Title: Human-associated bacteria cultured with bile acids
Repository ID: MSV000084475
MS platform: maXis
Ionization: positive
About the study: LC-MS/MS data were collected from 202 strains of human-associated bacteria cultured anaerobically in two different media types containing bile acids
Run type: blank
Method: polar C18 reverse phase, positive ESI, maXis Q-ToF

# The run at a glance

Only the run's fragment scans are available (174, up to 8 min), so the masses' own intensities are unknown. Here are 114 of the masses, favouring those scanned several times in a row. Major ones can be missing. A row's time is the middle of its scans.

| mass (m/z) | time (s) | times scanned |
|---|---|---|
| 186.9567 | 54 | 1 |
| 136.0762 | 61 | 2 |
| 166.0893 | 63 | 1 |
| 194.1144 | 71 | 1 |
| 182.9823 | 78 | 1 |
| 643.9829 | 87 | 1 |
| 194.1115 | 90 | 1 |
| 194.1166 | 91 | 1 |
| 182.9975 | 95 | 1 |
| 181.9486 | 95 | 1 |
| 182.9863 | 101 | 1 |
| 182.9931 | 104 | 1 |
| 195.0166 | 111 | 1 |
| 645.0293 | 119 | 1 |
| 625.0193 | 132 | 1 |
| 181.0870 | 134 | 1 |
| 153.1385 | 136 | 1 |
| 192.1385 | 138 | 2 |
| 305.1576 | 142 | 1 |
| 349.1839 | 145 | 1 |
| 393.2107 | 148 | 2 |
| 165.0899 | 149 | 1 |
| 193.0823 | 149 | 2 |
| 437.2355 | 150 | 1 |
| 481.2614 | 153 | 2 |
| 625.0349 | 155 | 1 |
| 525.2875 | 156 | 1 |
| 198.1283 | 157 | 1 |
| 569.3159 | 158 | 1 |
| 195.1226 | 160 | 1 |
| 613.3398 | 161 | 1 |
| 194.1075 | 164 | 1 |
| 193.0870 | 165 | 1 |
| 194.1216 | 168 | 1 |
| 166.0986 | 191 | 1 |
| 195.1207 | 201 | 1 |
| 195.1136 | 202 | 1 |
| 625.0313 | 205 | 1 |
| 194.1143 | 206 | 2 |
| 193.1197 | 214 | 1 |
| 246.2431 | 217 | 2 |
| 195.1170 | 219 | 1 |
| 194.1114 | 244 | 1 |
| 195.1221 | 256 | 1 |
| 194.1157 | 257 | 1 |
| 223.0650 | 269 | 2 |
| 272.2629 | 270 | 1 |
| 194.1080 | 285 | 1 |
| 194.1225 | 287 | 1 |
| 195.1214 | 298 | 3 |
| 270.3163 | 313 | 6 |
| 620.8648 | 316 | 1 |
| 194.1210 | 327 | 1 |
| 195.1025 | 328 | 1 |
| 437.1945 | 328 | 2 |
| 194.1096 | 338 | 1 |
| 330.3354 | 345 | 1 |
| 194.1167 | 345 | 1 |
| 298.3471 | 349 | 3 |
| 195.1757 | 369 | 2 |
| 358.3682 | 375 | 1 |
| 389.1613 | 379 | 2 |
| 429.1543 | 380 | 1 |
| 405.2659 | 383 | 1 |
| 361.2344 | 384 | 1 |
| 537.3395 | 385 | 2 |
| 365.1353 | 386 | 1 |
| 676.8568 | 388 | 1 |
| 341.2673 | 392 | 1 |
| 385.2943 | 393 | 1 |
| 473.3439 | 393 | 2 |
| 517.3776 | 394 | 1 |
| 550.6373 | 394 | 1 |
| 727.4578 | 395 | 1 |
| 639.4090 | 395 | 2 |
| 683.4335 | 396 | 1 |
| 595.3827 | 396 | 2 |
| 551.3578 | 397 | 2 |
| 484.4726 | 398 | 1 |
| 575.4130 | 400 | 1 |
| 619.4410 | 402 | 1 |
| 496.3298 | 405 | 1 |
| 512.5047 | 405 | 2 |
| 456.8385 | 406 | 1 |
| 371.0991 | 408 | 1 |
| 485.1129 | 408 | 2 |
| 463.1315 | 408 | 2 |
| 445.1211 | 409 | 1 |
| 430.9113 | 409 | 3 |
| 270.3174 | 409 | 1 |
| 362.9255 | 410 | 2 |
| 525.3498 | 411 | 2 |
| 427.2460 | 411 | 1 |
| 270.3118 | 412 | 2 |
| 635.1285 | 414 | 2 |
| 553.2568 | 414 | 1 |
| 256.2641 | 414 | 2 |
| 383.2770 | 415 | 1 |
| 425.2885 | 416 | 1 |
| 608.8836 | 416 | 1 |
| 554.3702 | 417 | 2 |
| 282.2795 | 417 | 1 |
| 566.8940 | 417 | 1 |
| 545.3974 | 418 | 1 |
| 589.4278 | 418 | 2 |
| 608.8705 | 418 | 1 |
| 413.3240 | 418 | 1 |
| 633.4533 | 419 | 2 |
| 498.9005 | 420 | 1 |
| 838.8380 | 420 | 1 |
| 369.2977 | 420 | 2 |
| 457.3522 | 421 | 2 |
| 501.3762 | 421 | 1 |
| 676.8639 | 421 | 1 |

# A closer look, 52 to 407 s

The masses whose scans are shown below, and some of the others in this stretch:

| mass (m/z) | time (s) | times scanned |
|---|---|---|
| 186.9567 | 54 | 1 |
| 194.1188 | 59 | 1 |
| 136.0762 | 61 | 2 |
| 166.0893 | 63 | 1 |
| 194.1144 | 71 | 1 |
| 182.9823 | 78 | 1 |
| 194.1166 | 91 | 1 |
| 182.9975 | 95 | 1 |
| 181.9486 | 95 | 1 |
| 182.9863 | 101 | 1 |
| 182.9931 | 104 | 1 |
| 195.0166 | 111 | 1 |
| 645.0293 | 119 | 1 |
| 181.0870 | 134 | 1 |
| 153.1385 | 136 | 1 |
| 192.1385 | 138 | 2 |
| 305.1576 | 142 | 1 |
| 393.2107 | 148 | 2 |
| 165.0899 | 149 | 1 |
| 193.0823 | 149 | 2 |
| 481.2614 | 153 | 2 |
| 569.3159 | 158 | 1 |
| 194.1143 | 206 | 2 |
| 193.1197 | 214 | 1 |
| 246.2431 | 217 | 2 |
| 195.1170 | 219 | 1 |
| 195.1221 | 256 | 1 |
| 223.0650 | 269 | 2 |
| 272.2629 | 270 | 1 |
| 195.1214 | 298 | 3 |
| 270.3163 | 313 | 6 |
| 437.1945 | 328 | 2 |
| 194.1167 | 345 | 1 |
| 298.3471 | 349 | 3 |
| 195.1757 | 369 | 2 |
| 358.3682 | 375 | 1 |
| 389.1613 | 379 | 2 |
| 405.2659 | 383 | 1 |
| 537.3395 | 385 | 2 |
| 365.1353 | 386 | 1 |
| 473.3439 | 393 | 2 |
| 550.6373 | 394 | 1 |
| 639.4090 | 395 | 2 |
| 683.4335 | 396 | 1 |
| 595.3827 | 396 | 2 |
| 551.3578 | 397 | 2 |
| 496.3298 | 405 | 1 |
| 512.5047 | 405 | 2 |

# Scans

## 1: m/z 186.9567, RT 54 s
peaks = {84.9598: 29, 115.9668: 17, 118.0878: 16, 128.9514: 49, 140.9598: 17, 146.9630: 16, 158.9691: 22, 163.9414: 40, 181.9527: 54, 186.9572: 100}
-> Reads as inorganic or metal-containing ion. Estimated probability 0.65.

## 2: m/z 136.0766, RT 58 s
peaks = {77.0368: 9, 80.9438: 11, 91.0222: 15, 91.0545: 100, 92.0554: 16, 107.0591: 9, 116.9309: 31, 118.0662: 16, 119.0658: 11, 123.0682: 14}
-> Mass differences fit H2O to 118.0662, CH3NO to 91.0545. Composition C8H10NO+; not identified further. A better scan would help confirm this. Estimated probability 0.93.

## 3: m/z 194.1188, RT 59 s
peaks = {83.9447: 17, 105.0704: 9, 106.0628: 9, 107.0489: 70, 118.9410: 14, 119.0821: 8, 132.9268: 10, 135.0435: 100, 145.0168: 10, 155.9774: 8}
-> Composition C11H16NO2+; not identified further. A better scan would help confirm this. Estimated probability 0.95.
Chance of each structure for C11H16NO2 [M]+: (4-carboxyphenyl)methyl-trimethylazanium, C[N+](C)(C)Cc1ccc(C(=O)O)cc1, p=0.22 | not listed, p=0.78

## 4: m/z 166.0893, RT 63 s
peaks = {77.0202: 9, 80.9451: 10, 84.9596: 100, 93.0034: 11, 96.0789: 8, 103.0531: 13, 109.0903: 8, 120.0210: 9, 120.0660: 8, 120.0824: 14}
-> No confident formula. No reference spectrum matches.

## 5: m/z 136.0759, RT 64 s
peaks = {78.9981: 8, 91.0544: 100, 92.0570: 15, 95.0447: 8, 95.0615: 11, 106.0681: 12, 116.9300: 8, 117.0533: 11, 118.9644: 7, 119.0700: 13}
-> Composition C8H10NO+; not identified further. Estimated probability 1.00.

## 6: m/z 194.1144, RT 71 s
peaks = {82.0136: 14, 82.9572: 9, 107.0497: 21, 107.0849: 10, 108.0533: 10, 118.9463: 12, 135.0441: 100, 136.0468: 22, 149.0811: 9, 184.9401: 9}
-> No confident formula. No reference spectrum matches.

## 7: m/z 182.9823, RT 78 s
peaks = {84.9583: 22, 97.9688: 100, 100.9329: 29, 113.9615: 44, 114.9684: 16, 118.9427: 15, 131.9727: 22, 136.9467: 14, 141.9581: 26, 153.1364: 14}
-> Reads as inorganic or metal-containing ion. Estimated probability 0.65.

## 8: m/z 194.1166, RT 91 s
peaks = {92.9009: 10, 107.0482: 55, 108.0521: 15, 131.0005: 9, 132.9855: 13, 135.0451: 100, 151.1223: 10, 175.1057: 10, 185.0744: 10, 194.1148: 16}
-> Composition C11H16NO2+; not identified further. A better scan would help confirm this.

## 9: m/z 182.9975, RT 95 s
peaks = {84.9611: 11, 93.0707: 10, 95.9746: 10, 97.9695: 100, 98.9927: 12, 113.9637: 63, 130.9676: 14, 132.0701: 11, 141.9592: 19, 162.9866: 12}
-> Reads as inorganic or metal-containing ion. Estimated probability 0.65.

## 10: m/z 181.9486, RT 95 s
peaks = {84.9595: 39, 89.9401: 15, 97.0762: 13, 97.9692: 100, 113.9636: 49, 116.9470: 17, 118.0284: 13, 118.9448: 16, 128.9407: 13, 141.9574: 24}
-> Reads as inorganic or metal-containing ion. Estimated probability 0.65.

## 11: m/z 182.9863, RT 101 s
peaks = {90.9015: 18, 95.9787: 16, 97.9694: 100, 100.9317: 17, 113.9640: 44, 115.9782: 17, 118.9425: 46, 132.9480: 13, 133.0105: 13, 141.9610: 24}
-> Reads as inorganic or metal-containing ion. Estimated probability 0.65.

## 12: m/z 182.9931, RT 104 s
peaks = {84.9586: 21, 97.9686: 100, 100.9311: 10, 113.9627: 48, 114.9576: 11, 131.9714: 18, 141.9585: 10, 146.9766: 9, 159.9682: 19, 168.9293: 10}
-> Reads as inorganic or metal-containing ion. Estimated probability 0.65.

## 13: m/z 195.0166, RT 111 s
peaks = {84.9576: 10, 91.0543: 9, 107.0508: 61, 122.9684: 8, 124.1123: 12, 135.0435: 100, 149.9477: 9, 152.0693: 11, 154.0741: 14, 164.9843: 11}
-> No confident formula. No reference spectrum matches.

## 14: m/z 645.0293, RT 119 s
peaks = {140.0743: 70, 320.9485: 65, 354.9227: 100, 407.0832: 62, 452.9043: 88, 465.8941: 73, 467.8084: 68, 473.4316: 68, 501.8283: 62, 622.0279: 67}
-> Reads as inorganic or metal-containing ion. Estimated probability 0.65.

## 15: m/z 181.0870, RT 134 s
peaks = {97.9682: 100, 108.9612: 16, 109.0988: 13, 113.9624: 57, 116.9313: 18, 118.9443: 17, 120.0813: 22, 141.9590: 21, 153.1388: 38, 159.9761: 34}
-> By mass alone: 120.0813 C8H10N+. Possible markers: 120.0813 (phenylalanine immonium). No confident formula. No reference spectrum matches.

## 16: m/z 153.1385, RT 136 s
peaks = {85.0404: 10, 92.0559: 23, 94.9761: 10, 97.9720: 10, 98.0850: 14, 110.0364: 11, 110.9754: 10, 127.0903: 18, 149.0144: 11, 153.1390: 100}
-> Tentative composition C9H17N2+. A better scan would help confirm this.

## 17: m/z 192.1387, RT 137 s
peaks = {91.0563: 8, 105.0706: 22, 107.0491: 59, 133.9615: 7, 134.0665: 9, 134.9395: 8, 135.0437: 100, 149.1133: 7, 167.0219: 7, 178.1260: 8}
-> Tentative composition C12H18NO+. A better scan would help confirm this. Some main peaks are unassigned, so the spectrum may be mixed.

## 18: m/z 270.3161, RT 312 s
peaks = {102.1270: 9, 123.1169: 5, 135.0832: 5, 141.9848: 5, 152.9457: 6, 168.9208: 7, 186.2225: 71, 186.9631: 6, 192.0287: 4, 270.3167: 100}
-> Composition C18H40N+; not identified further. Estimated probability 0.98. Class: Organonitrogen compounds.

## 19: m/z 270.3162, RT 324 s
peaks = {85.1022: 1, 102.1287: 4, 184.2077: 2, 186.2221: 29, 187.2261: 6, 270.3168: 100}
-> Composition C18H40N+; not identified further. Estimated probability 1.00. Class: Organonitrogen compounds.

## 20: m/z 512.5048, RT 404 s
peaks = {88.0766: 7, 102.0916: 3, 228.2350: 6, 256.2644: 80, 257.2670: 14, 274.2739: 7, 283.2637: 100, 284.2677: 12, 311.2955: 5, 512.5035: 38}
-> Composition C32H66NO3+; not identified further. Estimated probability 0.99.

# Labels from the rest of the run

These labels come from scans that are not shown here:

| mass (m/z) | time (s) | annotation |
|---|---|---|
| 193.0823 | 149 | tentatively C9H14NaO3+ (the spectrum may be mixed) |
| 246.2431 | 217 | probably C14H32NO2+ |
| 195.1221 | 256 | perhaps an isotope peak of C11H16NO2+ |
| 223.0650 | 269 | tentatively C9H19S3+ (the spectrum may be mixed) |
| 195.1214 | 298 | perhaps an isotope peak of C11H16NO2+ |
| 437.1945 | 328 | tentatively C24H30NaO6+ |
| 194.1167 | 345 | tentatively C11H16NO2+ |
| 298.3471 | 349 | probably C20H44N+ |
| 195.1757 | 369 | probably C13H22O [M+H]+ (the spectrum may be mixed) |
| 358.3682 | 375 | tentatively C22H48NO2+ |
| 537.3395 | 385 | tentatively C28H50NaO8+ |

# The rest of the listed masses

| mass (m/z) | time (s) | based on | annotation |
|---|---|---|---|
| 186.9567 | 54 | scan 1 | probably an inorganic or metal-containing ion |
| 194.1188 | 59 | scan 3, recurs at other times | probably C11H16NO2+ (perhaps background, or a peak's tail) |
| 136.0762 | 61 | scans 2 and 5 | probably C8H10NO+ |
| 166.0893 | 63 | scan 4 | unassigned |
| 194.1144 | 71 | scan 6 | unassigned |
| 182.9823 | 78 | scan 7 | probably an inorganic or metal-containing ion |
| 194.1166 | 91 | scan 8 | probably C11H16NO2+ |
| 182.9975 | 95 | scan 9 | probably an inorganic or metal-containing ion |
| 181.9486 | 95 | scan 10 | probably an inorganic or metal-containing ion |
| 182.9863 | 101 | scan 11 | probably an inorganic or metal-containing ion |
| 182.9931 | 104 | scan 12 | probably an inorganic or metal-containing ion |
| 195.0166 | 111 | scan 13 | unassigned |
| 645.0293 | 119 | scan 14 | probably an inorganic or metal-containing ion |
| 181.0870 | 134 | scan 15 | unassigned |
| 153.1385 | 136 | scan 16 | tentatively C9H17N2+ |
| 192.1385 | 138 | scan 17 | tentatively C12H18NO+ (the spectrum may be mixed) |
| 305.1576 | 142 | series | likely an ethoxylated polymer, in a series with steps of C2H4O |
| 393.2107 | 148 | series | likely an ethoxylated polymer, in a series with steps of C2H4O |
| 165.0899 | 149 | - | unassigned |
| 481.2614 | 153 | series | likely an ethoxylated polymer, in a series with steps of C2H4O |
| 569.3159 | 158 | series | likely an ethoxylated polymer, in a series with steps of C2H4O |
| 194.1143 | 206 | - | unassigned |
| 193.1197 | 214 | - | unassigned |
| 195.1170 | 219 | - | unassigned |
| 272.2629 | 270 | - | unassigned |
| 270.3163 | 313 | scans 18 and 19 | C18H40N+ |
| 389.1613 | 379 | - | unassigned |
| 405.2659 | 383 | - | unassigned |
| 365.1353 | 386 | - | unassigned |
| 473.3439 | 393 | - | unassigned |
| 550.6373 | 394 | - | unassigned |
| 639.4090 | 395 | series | likely an ethoxylated polymer, in a series with steps of C2H4O |
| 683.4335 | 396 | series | likely an ethoxylated polymer, in a series with steps of C2H4O |
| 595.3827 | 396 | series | likely an ethoxylated polymer, in a series with steps of C2H4O |
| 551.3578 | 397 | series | likely an ethoxylated polymer, in a series with steps of C2H4O |
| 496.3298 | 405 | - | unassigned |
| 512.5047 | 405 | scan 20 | C32H66NO3+ |